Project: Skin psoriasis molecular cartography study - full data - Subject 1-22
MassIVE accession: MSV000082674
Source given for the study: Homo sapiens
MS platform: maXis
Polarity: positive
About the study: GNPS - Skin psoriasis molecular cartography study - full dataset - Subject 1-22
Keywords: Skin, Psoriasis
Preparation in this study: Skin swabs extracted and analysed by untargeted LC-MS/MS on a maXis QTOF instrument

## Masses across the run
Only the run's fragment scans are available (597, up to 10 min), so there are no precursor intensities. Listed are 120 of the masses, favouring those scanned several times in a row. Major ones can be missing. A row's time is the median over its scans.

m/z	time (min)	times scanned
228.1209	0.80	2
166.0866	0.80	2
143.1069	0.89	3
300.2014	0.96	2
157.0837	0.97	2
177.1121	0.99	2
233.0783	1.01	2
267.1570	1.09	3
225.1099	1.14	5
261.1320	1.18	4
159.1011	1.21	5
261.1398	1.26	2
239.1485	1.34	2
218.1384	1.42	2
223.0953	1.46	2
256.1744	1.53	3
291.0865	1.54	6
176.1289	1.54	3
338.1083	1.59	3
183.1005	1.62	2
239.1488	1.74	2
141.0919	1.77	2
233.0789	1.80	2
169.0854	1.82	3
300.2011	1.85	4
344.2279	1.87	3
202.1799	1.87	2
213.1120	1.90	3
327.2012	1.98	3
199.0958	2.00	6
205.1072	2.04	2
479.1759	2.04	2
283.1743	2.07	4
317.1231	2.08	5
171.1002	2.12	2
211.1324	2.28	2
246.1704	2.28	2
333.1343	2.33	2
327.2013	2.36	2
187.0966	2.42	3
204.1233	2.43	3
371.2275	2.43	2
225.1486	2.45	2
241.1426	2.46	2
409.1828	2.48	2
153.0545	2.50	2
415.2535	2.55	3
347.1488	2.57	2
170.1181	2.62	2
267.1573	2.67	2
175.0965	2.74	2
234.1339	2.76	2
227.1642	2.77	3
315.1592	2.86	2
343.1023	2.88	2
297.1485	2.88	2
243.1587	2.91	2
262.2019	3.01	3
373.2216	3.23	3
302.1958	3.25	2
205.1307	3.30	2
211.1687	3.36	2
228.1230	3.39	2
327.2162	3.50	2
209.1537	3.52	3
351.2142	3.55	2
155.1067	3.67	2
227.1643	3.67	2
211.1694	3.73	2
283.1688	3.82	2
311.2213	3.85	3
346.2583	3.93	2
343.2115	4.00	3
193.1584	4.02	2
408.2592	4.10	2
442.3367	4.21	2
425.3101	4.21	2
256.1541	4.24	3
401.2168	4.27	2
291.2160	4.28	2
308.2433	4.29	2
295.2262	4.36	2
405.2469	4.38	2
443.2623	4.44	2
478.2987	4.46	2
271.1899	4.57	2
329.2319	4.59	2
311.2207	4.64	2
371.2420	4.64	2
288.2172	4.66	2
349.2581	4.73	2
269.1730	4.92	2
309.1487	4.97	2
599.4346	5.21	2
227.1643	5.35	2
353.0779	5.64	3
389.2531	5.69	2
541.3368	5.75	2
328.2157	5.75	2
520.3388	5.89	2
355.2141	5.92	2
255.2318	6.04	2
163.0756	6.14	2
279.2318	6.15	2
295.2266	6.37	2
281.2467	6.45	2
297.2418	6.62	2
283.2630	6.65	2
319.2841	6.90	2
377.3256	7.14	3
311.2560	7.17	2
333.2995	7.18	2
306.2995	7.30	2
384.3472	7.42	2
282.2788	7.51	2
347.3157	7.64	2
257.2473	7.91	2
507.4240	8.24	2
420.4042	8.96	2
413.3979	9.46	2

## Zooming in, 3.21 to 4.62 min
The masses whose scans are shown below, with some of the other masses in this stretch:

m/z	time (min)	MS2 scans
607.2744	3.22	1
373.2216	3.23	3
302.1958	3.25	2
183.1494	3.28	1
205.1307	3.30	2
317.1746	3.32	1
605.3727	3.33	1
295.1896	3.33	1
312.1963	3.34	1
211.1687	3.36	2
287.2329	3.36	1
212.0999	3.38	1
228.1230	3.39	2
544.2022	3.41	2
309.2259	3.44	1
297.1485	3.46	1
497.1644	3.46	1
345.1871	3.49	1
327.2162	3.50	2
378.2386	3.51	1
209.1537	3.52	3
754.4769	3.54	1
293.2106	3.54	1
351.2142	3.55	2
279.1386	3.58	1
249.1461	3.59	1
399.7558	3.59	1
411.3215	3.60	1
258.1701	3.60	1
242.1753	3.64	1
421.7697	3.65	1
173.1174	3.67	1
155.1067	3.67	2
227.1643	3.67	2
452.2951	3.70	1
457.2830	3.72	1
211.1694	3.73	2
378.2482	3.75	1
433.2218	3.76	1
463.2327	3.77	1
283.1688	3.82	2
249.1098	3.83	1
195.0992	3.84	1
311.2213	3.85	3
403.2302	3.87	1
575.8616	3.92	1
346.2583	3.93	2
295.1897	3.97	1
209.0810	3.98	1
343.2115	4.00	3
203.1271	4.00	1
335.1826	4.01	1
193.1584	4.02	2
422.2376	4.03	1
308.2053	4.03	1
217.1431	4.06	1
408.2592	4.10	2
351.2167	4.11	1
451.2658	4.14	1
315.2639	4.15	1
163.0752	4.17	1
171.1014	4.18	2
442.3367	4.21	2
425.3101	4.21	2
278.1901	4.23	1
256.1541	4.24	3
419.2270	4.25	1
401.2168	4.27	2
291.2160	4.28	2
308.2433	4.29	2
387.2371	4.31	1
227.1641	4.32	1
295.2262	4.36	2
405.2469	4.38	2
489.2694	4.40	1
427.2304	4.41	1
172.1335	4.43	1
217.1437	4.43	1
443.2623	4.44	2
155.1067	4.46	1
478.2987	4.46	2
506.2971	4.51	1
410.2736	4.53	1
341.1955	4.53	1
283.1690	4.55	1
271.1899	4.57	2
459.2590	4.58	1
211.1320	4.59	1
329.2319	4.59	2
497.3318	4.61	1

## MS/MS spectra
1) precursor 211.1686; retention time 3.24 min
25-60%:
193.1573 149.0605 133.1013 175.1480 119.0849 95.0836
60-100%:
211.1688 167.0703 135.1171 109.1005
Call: Ion formula C13H23O2+; adduct and structure open. This scan alone may not settle the call.

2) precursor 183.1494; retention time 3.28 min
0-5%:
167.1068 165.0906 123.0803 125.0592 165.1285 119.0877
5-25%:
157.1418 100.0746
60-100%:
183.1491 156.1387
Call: C10H19N2O+; most likely C10H18N2O as [M+H]+. No structure assigned. Estimated probability 0.96.
Fragment ions: 183.1491 = precursor | 156.1387 = C9H18NO+ loss of HCN | 100.0746 = C5H10NO+ loss of C5H9N

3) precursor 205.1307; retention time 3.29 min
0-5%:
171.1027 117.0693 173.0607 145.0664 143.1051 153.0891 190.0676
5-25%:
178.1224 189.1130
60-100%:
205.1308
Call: Appears at about the same time as scan 2, and the two masses fit one molecule, C10H18N2O, as [M+H]+ there and [M+Na]+ here. The ion is then C10H18N2NaO+.

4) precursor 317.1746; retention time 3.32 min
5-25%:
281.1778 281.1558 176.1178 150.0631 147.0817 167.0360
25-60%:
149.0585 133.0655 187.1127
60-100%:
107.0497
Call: C19H25O4+; most likely C19H24O4 as [M+H]+. No structure assigned. Estimated probability 0.80.
Fragment ions: 281.1558 = C19H21O2+ loss of 2 H2O | 187.1127 = C13H15O+ | 147.0817 = C10H11O+ | 133.0655 = C9H9O+ | 107.0497 = C7H7O+

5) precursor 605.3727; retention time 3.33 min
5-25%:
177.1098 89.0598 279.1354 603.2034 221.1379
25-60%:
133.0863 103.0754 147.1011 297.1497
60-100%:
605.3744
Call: C27H57O14+; most likely C27H56O14 as [M+H]+. No structure assigned. Estimated probability 0.90.
Fragment ions: 605.3744 = precursor | 297.1497 = C19H21O3+ | 221.1379 = C10H21O5+ | 147.1011 = C7H15O3+ | 133.0863 = C6H13O3+ | 103.0754 = C5H11O2+ | 89.0598 = C4H9O2+
Chance of each structure for C27H56O14 [M+H]+: COCCOCCOCCOCCOCCOCCOCCOCCOCCOCCOCCOCCOCCO 0.47 | other 0.53

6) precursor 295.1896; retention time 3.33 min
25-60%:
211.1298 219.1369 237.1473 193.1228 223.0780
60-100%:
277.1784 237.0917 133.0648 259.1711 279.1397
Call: Ion formula C17H27O4+; adduct and structure open.

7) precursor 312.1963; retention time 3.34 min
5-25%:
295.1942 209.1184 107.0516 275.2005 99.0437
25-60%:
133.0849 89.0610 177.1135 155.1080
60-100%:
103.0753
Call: Small ions: 155.1080 C9H15O2+, 89.0610 C4H9O2+. Often a marker: 89.0610 (polyethylene glycol unit); isomers are possible.

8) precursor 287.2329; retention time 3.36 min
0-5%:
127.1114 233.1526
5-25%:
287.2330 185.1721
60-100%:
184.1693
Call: [M+H]+ of C15H30N2O3, probably carboxymethyl-dimethyl-[3-(octanoylamino)propyl]azanium, CCCCCCCC(=O)NCCC[N+](C)(C)CC(=O)[O-]. Estimated probability 0.82.
Fragment ions: 287.2330 = precursor | 184.1693 = C11H22NO+ (*CCCNC(=O)CCCCCCC)
Chance of each structure for C15H30N2O3 [M+H]+: carboxymethyl-dimethyl-[3-(octanoylamino)propyl]azanium, CCCCCCCC(=O)NCCC[N+](C)(C)CC(=O)[O-] 0.82 | other 0.18

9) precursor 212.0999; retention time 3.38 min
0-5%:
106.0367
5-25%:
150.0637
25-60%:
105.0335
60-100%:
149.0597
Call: [M+H]+ of C11H14O4, probably 2-(2-Hydroxyethoxy)ethyl benzoate, O=C(OCCOCCO)c1ccccc1. Estimated probability 0.77. Likely class: Benzene and substituted derivatives. What was isolated is the M+1 isotope of that ion.

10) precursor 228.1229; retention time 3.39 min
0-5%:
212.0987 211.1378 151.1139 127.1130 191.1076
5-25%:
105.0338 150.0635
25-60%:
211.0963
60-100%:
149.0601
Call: Ion formula C11H18NO4+; adduct and structure open. Estimated probability 1.00. Likely class: Benzene and substituted derivatives.
Fragment ions: 211.0963 = C11H15O4+ loss of NH3 | 149.0601 = C9H9O2+ | 105.0338 = C7H5O+

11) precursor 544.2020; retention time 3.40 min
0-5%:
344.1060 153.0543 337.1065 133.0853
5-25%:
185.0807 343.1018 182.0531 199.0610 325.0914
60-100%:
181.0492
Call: Tentatively COc1cc(C(=O)OCC2OC(Oc3cc(OC)c(OC)c(OC)c3)C(O)C(O)C2O)cc(OC)c1O or a related isomer (C24H30O13, [M+NH4]+). Estimated probability 0.53.
Fragment ions: 343.1018 = C15H19O9+ | 325.0914 = C15H17O8+ | 199.0610 = C9H11O5+ | 185.0807 = C9H13O4+ | 181.0492 = C9H9O4+ | 153.0543 = C8H9O3+
Chance of each structure for C24H30O13 [M+NH4]+: COc1cc(C(=O)OCC2OC(Oc3cc(OC)c(OC)c(OC)c3)C(O)C(O)C2O)cc(OC)c1O 0.38 | other 0.62

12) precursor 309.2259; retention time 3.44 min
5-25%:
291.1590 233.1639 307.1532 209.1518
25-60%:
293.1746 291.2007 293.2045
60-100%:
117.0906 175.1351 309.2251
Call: Ion formula C15H33O6+; adduct and structure open. This scan alone may not settle the call.

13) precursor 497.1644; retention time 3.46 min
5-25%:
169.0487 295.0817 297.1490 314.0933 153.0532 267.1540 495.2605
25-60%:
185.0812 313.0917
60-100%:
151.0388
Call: C23H29O12+; most likely C23H28O12 as [M+H]+. No structure assigned. Estimated probability 0.96.
Fragment ions: 313.0917 = C14H17O8+ | 297.1490 = C19H21O3+ | 295.0817 = C14H15O7+ | 185.0812 = C9H13O4+ | 169.0487 = C8H9O4+ | 151.0388 = C8H7O3+
Chance of each structure for C23H28O12 [M+H]+: COc1cc(C(=O)OCC2OC(Oc3cc(OC)c(OC)c(OC)c3)C(O)C(O)C2O)ccc1O 0.44 | other 0.56

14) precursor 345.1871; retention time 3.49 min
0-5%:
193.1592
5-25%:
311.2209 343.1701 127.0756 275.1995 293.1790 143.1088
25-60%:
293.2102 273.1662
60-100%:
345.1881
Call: Ion formula C15H30NaO7+; adduct and structure open. This scan alone may not settle the call.

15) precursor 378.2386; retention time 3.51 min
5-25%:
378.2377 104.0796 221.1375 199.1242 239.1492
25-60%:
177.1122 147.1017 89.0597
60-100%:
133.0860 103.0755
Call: Best ion formula, uncertain: C20H32N3O4+. Estimated probability 0.51.
Fragment ions: 378.2377 = precursor | 199.1242 = C13H15N2+ | 147.1017 = C7H15O3+ | 103.0755 = C5H11O2+

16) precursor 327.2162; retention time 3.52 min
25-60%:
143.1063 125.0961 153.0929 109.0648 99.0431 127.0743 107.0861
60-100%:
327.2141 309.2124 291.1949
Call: Best ion formula, uncertain: C18H31O5+.

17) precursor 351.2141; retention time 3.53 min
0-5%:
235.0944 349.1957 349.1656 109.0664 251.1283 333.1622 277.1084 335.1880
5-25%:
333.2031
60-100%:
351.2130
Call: Tentative formulas, best first: C15H31N2O7+, score 0.14. Neutral losses: H2O to 333.2031.

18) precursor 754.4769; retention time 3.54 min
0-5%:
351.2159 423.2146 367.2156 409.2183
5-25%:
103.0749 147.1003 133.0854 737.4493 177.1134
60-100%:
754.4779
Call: Best ion formula, uncertain: C33H72NO17+. Estimated probability 0.65.
Fragment ions: 754.4779 = precursor | 737.4493 = C33H69O17+ loss of NH3 | 409.2183 = C29H29O2+ | 367.2156 = C23H29NO3+• | 351.2159 = C20H31O5+ | 177.1134 = C8H17O4+ | 133.0854 = C6H13O3+ | 103.0749 = C5H11O2+

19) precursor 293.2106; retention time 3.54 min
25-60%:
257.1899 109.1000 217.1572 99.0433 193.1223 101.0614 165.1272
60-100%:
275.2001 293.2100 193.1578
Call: Ion formula C18H29O3+; adduct and structure open. Estimated probability 0.97.
Fragment ions: 293.2100 = precursor | 275.2001 = C18H27O2+ loss of H2O | 257.1899 = C18H25O+ loss of 2 H2O | 217.1572 = C15H21O+ loss of C3H8O2 | 193.1578 = C13H21O+ | 193.1223 = C12H17O2+ | 165.1272 = C11H17O+ | 99.0433 = C5H7O2+

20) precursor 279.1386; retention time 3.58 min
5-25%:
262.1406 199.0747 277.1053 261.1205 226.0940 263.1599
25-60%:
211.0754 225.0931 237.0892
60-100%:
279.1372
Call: Best ion formula, uncertain: C19H19O2+.

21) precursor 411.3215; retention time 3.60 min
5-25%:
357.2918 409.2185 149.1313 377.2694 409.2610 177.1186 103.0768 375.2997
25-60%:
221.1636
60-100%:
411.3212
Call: Neutral losses: 2 H2O to 375.2997, 3 H2O to 357.2918.

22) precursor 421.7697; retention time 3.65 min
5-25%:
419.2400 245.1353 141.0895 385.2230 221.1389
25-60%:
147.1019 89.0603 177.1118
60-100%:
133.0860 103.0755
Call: Small ions: 89.0603 C4H9O2+. Often a marker: 89.0603 (polyethylene glycol unit); isomers are possible.

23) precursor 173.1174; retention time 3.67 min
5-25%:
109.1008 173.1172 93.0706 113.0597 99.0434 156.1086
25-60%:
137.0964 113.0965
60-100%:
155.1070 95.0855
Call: C9H17O3+; most likely C9H16O3 as [M+H]+. No structure assigned. Estimated probability 0.94.
Fragment ions: 173.1172 = precursor | 155.1070 = C9H15O2+ loss of H2O | 137.0964 = C9H13O+ loss of 2 H2O | 113.0965 = C7H13O+ loss of C2H4O2 | 113.0597 = C6H9O2+ loss of C3H8O | 109.1008 = C8H13+ loss of CH2O2 + H2O | 99.0434 = C5H7O2+ loss of C4H10O | 95.0855 = C7H11+ loss of C2H6O3 | 93.0706 = C7H9+
Chance of each structure for C9H16O3 [M+H]+: 4-oxononanoic acid, CCCCCC(=O)CCC(=O)O 0.20 | 6-(2-hydroxybutyl)oxan-2-one, CCC(O)CC1CCCC(=O)O1 0.06 | other 0.74

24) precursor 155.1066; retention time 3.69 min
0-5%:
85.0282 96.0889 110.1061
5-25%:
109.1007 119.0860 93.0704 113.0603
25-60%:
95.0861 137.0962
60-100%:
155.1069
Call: Comes out with scan 23, and the two masses fit one molecule, C9H16O3, as [M+H]+ there and [M+H-H2O]+ here. So this ion is probably C9H15O2+.
Fragment ions: 155.1069 = precursor | 137.0962 = C9H13O+ loss of H2O | 119.0860 = C9H11+ loss of 2 H2O | 113.0603 = C6H9O2+ loss of C3H6 | 109.1007 = C8H13+ loss of CH2O2 | 95.0861 = C7H11+ loss of C2H4O2 | 93.0704 = C7H9+ loss of C2H6O2 | 85.0282 = C4H5O2+ loss of C5H10

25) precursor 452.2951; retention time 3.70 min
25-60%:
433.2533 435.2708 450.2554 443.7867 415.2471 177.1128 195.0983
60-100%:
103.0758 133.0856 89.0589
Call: Tentative formulas, best first: C20H42N3O8+, score 0.19. Neutral losses: NH3 to 435.2708. Small ions: 89.0589 C4H9O2+. Often a marker: 89.0589 (polyethylene glycol unit); isomers are possible.

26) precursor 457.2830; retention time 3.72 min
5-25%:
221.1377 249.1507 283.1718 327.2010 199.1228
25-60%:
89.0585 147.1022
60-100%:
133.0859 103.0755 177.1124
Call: Best ion formula, uncertain: C21H45O8S+. Estimated probability 0.58.
Fragment ions: 177.1124 = C8H17O4+ | 147.1022 = C7H15O3+ | 133.0859 = C6H13O3+ | 103.0755 = C5H11O2+
Chance of each structure for C21H44O8S [M+H]+: CCCCCCCCCCCCCOCCOCCOCCOCCOS(=O)(=O)O 0.48 | other 0.52

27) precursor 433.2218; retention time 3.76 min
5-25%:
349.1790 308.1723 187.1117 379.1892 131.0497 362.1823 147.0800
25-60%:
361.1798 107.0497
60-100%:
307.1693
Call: C24H33O7+; most likely C24H32O7 as [M+H]+. No structure assigned. Estimated probability 0.98.
Fragment ions: 379.1892 = C24H27O4+ loss of 3 H2O | 361.1798 = C24H25O3+ | 349.1790 = C23H25O3+ | 307.1693 = C21H23O2+ | 187.1117 = C13H15O+ | 147.0800 = C10H11O+ | 131.0497 = C9H7O+ | 107.0497 = C7H7O+

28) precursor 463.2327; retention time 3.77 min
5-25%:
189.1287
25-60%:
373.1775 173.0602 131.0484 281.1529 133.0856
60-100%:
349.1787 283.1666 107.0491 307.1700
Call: C25H35O8+; most likely C25H34O8 as [M+H]+. No structure assigned. Estimated probability 0.96.
Fragment ions: 373.1775 = C25H25O3+ | 349.1787 = C23H25O3+ | 281.1529 = C19H21O2+ | 189.1287 = C13H17O+ | 173.0602 = C11H9O2+ | 133.0856 = C6H13O3+ | 131.0484 = C9H7O+ | 107.0491 = C7H7O+
Chance of each structure for C25H34O8 [M+H]+: OCC1OC(OC(CCCCc2ccc(O)cc2)CCc2ccc(O)cc2)C(O)C(O)C1O 0.10 | other 0.90

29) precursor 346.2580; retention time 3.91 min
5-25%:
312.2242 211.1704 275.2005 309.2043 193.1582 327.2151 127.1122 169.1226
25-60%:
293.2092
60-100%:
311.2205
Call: C18H36NO5+; most likely C18H32O5 as [M+NH4]+. No structure assigned. Estimated probability 0.96.
Fragment ions: 311.2205 = C18H31O4+ loss of H2O + NH3 | 293.2092 = C18H29O3+ loss of 2 H2O + NH3 | 275.2005 = C18H27O2+ | 211.1704 = C13H23O2+ | 169.1226 = C10H17O2+ | 127.1122 = C8H15O+

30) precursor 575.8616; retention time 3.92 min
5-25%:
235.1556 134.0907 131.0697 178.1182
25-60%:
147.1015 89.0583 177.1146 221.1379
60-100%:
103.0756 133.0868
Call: Small ions: 133.0868 C6H13O3+. Often a marker: 133.0868 (polyethylene glycol unit); isomers are possible.

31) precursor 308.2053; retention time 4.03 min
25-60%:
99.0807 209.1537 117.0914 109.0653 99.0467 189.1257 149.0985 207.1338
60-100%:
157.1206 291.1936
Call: Ion formula C14H30NO6+; adduct and structure open. This scan alone may not settle the call. Much of the strong signal is not assigned to this ion.

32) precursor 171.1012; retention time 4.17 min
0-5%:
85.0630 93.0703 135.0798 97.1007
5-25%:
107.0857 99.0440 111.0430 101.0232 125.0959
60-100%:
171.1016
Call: Ion formula C9H15O3+; adduct and structure open. Estimated probability 1.00.
Fragment ions: 171.1016 = precursor | 135.0798 = C9H11O+ loss of 2 H2O | 125.0959 = C8H13O+ loss of CH2O2 | 111.0430 = C6H7O2+ loss of C3H8O | 107.0857 = C8H11+ loss of CH2O2 + H2O | 101.0232 = C4H5O3+ loss of C5H10 | 99.0440 = C5H7O2+ loss of C4H8O | 97.1007 = C7H13+ loss of C2H2O3 | 93.0703 = C7H9+ loss of C2H6O3

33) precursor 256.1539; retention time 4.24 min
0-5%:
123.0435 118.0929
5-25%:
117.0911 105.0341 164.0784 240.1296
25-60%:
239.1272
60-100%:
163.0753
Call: Ion formula C13H22NO4+; adduct and structure open. Estimated probability 1.00.
Fragment ions: 239.1272 = C13H19O4+ loss of NH3 | 163.0753 = C10H11O2+ | 117.0911 = C6H13O2+ | 105.0341 = C7H5O+

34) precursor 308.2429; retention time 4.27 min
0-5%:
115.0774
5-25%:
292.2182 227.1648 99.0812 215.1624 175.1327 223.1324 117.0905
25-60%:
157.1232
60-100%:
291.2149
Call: C15H34NO5+; most likely C15H30O5 as [M+NH4]+. No structure assigned. Estimated probability 0.88.
Fragment ions: 291.2149 = C15H31O5+ loss of NH3 | 227.1648 = C13H23O3+ | 175.1327 = C9H19O3+ | 157.1232 = C9H17O2+ | 117.0905 = C6H13O2+ | 99.0812 = C6H11O+
Chance of each structure for C15H30O5 [M+NH4]+: C=CCOCC(C)OCC(C)OCC(C)OCC(C)O 0.14 | other 0.86

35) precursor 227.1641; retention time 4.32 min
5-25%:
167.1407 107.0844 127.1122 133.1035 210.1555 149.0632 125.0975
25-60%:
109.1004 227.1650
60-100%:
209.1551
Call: Ion formula C13H23O3+; adduct and structure open. Estimated probability 0.99.
Fragment ions: 227.1650 = precursor | 209.1551 = C13H21O2+ loss of H2O | 127.1122 = C8H15O+ | 109.1004 = C8H13+ | 107.0844 = C8H11+

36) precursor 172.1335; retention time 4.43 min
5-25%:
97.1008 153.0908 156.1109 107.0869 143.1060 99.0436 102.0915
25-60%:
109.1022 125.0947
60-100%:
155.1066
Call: C9H18NO2+; most likely C9H14O2 as [M+NH4]+. No structure assigned. Estimated probability 0.86.
Fragment ions: 155.1066 = C9H15O2+ loss of NH3 | 143.1060 = C8H15O2+ loss of CH3N | 109.1022 = C8H13+ loss of CH5NO2 | 99.0436 = C5H7O2+ loss of C4H11N | 97.1008 = C7H13+ loss of C2H5NO2

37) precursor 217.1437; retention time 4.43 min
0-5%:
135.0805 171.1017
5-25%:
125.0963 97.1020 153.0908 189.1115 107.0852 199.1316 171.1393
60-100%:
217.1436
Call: Ion formula C11H21O4+; adduct and structure open. Estimated probability 1.00.
Fragment ions: 217.1436 = precursor | 199.1316 = C11H19O3+ loss of H2O | 189.1115 = C9H17O4+ loss of C2H4 | 171.1393 = C10H19O2+ loss of CH2O2 | 171.1017 = C9H15O3+ loss of C2H6O | 153.0908 = C9H13O2+ | 135.0805 = C9H11O+ | 125.0963 = C8H13O+ loss of C3H8O3 | 107.0852 = C8H11+ | 97.1020 = C7H13+

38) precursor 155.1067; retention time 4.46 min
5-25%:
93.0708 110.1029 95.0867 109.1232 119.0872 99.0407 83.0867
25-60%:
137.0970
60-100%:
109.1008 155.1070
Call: Appears at about the same time as scan 36, and together they fit one molecule, C9H14O2, as [M+NH4]+ there and [M+H]+ here. That would make the ion C9H15O2+.
Fragment ions: 155.1070 = precursor | 137.0970 = C9H13O+ loss of H2O | 109.1008 = C8H13+ loss of CH2O2 | 95.0867 = C7H11+ loss of C2H4O2 | 93.0708 = C7H9+ loss of C2H6O2 | 83.0867 = C6H11+ loss of C3H4O2
Chance of each structure for C9H14O2 [M+H]+: 2-nonen-4-olide, CCCCCC1C=CC(=O)O1 0.43 | 2-butan-2-yl-2,3-dihydropyran-6-one, CCC(C)C1CC=CC(=O)O1 0.05 | 2-butyl-3-methyl-2H-furan-5-one, CCCCC1OC(=O)C=C1C 0.03 | other 0.49

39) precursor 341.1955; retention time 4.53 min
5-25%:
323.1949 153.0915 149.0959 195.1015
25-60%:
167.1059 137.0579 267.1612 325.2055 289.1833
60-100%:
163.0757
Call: Not annotated.

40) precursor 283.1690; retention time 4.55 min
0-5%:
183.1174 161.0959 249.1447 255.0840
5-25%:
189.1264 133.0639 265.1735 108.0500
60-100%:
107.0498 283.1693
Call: Ion formula C19H23O2+; adduct and structure open. Estimated probability 1.00.
Fragment ions: 283.1693 = precursor | 189.1264 = C13H17O+ loss of C6H6O | 133.0639 = C9H9O+ | 107.0498 = C7H7O+
Chance of each structure for C19H24O3 [M+H-H2O]+: Centrolobol, Oc1ccc(CCCCC(O)CCc2ccc(O)cc2)cc1 0.10 | other 0.90

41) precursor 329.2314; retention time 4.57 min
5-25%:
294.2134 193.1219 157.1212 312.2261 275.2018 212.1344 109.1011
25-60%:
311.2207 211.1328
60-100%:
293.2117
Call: C18H33O5+; most likely C18H32O5 as [M+H]+. No structure assigned. Estimated probability 0.82.
Fragment ions: 311.2207 = C18H31O4+ loss of H2O | 293.2117 = C18H29O3+ loss of 2 H2O | 275.2018 = C18H27O2+ loss of 3 H2O | 211.1328 = C12H19O3+ | 109.1011 = C8H13+

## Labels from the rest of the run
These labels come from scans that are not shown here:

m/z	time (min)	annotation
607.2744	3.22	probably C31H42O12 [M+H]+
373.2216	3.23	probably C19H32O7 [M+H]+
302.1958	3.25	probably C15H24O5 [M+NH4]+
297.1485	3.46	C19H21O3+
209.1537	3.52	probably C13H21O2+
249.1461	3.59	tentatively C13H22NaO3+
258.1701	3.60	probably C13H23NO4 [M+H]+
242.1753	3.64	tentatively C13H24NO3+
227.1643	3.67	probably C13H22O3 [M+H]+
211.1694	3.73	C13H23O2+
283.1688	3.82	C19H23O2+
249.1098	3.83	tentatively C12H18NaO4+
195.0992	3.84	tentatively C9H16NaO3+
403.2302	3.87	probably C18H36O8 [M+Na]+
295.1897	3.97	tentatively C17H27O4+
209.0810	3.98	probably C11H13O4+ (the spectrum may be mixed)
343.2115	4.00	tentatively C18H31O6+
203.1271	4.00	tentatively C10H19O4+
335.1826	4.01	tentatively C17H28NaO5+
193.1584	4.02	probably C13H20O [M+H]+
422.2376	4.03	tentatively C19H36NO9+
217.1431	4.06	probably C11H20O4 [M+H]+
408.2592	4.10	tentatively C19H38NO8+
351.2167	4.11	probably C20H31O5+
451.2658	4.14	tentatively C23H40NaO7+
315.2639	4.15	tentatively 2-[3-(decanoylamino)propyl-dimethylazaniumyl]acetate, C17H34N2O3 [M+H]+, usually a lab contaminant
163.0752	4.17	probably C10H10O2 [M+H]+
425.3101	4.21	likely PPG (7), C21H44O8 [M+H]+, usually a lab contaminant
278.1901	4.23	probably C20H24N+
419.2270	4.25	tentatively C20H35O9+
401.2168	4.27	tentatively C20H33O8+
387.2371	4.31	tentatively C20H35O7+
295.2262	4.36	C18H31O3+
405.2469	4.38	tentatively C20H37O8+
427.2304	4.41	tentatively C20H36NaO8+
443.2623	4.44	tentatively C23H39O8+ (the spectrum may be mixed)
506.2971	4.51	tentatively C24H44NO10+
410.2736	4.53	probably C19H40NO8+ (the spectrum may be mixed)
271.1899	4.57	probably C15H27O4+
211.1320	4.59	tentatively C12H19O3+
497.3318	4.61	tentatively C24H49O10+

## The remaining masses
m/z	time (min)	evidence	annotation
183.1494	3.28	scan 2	probably C10H18N2O [M+H]+
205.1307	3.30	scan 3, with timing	probably [M+Na]+ of the molecule that gives 183.1494 (C10H18N2O)
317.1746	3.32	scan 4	probably C19H24O4 [M+H]+
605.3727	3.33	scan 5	probably C27H56O14 [M+H]+
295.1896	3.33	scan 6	probably C17H27O4+
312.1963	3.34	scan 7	not assigned
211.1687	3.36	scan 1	probably C13H23O2+
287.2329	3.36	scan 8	likely carboxymethyl-dimethyl-[3-(octanoylamino)propyl]azanium, C15H30N2O3 [M+H]+, usually a lab contaminant
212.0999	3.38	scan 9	perhaps an isotope peak of C11H15O4+
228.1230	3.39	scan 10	C11H18NO4+
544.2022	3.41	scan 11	tentatively COc1cc(C(=O)OCC2OC(Oc3cc(OC)c(OC)c(OC)c3)C(O)C(O)C2O)cc(OC)c1O or an isomer, C24H30O13 [M+NH4]+
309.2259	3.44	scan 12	probably C15H33O6+
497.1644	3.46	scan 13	probably C23H28O12 [M+H]+
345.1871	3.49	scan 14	probably C15H30NaO7+
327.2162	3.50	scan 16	tentatively C18H31O5+
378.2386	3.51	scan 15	tentatively C20H32N3O4+
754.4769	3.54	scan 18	tentatively C33H72NO17+
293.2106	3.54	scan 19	C18H29O3+
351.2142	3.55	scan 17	not assigned
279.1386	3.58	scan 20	tentatively C19H19O2+
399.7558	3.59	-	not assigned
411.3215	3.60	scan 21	not assigned
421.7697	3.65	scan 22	not assigned
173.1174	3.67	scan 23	probably C9H16O3 [M+H]+
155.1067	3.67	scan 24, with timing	probably [M+H-H2O]+ of the molecule that gives 173.1174 (C9H16O3)
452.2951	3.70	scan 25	not assigned
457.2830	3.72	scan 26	tentatively C21H45O8S+
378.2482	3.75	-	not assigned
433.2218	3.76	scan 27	probably C24H32O7 [M+H]+
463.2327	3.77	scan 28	probably C25H34O8 [M+H]+
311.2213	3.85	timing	probably [M+H-H2O]+ of the molecule that gives 346.2583 (C18H32O5)
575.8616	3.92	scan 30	not assigned
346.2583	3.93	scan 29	probably C18H32O5 [M+NH4]+
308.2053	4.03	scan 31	probably C14H30NO6+ (the spectrum may be mixed)
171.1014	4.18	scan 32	C9H15O3+
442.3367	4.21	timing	probably [M+NH4]+ of the molecule that gives 425.3101 (likely PPG (7)), usually a lab contaminant
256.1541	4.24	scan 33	C13H22NO4+
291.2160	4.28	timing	probably [M+H]+ of the molecule that gives 308.2433 (C15H30O5)
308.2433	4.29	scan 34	probably C15H30O5 [M+NH4]+
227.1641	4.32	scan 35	C13H23O3+
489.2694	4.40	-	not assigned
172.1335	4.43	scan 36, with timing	probably [M+NH4]+ of the molecule that gives 155.1067 (C9H14O2)
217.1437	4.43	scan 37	C11H21O4+
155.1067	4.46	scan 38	probably C9H14O2 [M+H]+
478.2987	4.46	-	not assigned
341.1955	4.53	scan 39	not assigned
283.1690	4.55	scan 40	C19H23O2+
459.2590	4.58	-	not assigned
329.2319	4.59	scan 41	probably C18H32O5 [M+H]+

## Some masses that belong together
- At 3.28 min, 2 masses probably come from one molecule, C10H18N2O: 183.1494 [M+H]+ and 205.1307 [M+Na]+.
- At 3.67 min, 2 masses probably come from one molecule, C9H16O3: 173.1174 [M+H]+ and 155.1067 [M+H-H2O]+.
- At 3.93 min, 2 masses probably come from one molecule, C18H32O5: 346.2583 [M+NH4]+ and 311.2213 [M+H-H2O]+.
- At 4.21 min, 2 masses probably come from one molecule, likely PPG (7) (C21H44O8), usually a lab contaminant: 425.3101 [M+H]+ and 442.3367 [M+NH4]+.
- At 4.29 min, 2 masses probably come from one molecule, C15H30O5: 308.2433 [M+NH4]+ and 291.2160 [M+H]+.
- At 4.46 min, 2 masses probably come from one molecule, C9H14O2: 155.1067 [M+H]+ and 172.1335 [M+NH4]+.